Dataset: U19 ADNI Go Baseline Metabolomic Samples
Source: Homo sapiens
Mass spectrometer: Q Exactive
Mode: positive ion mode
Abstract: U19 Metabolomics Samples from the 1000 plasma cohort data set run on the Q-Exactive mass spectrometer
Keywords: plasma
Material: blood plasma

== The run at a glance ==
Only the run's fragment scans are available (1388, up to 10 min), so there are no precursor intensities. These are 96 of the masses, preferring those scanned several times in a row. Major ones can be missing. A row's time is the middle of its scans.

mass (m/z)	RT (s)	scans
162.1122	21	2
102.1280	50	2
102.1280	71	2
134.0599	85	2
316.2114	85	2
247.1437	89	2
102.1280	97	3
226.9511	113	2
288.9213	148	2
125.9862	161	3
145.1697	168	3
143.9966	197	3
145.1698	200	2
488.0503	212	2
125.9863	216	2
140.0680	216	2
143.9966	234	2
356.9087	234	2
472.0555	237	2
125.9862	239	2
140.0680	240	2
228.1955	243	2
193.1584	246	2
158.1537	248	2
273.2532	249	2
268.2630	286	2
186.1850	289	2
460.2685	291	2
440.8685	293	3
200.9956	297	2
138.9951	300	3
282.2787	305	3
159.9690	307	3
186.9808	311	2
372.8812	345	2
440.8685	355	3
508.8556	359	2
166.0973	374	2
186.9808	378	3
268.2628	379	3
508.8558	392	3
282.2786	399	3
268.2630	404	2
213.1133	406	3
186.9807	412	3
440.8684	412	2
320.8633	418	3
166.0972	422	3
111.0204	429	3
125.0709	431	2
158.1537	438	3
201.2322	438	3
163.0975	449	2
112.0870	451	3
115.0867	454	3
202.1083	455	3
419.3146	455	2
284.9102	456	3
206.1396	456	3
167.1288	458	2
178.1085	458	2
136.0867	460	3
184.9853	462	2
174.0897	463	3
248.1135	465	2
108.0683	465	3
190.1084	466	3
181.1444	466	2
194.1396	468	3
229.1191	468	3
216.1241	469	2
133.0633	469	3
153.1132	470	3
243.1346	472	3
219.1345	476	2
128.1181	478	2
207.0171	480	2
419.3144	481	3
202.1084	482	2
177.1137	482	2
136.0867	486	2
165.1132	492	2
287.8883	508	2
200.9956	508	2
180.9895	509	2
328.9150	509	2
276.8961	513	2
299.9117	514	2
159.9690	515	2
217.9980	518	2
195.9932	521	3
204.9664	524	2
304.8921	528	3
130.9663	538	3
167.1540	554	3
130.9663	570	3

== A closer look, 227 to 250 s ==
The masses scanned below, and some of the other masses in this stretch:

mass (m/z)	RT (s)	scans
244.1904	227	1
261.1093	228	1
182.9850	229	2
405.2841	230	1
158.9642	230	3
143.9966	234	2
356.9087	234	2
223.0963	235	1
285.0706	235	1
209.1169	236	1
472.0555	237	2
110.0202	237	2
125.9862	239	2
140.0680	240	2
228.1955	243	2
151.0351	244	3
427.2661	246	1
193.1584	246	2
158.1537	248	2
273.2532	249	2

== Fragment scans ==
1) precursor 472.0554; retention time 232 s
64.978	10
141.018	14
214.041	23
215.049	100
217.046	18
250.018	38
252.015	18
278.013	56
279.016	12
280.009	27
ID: [M+H]+ of C20H19Cl2NO8; a weak lead is diclofenac beta-glucosiduronic acid, O=C(Cc1ccccc1Nc1c(Cl)cccc1Cl)OC1OC(C(=O)O)C(O)C(O)C1O or something close to it. Likely class: Organooxygen compounds.
Assigned peaks:
- 64.978 = CH2ClO+
- 141.018 = C6H5O4+
- 214.041 = C13H9ClN+
- 250.018 = C13H10Cl2N+
- 278.013 = C14H10Cl2NO+
- 280.009 = C11H6NO8+

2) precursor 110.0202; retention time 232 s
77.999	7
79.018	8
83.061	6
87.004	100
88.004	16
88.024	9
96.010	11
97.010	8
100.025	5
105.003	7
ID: Reads as inorganic or metal-containing ion.

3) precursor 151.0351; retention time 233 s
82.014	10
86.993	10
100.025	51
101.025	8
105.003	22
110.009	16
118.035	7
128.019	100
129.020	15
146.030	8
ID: Probably not a sample metabolite as such: magnesium adduct ion, MgC5H7N2O2+.

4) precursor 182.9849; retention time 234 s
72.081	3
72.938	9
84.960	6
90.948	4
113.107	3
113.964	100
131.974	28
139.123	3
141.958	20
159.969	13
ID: Reads as inorganic or metal-containing ion.

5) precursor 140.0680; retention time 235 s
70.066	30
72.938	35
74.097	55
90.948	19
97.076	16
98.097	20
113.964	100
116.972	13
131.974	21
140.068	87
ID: Best ion formula, uncertain: C5H11NNaO2+. The call may need more than this one scan. Much of the strong signal is not assigned to this ion.

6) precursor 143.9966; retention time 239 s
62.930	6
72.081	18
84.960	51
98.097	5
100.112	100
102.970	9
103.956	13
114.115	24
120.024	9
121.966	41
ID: Unassigned.

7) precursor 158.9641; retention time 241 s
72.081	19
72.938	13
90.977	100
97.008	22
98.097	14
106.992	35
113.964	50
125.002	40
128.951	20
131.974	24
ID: Reads as salt cluster ion. A better scan would help confirm this.

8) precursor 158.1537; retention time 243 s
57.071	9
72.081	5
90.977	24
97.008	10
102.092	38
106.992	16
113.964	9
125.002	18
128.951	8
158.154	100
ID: The ion is C9H20NO+.

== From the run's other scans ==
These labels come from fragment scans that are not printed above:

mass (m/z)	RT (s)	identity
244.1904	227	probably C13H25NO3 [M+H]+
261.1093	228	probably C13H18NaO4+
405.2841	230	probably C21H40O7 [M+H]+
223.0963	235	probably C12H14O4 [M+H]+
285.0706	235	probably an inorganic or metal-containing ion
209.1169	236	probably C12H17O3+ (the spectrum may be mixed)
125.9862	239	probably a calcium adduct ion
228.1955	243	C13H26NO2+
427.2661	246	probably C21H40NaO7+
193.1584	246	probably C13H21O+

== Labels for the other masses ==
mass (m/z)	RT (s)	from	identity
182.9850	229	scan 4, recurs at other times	probably an inorganic or metal-containing ion (perhaps background, or a peak's tail)
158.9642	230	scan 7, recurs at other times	probably a salt cluster ion (perhaps background, or a peak's tail)
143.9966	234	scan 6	no label
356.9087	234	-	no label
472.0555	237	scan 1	tentatively diclofenac beta-glucosiduronic acid or an isomer, C20H19Cl2NO8 [M+H]+
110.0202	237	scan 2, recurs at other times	probably an inorganic or metal-containing ion (perhaps background, or a peak's tail)
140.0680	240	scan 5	tentatively C5H11NNaO2+ (the spectrum may be mixed)
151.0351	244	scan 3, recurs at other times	probably a magnesium adduct ion (perhaps background, or a peak's tail)
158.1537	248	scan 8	probably C9H20NO+
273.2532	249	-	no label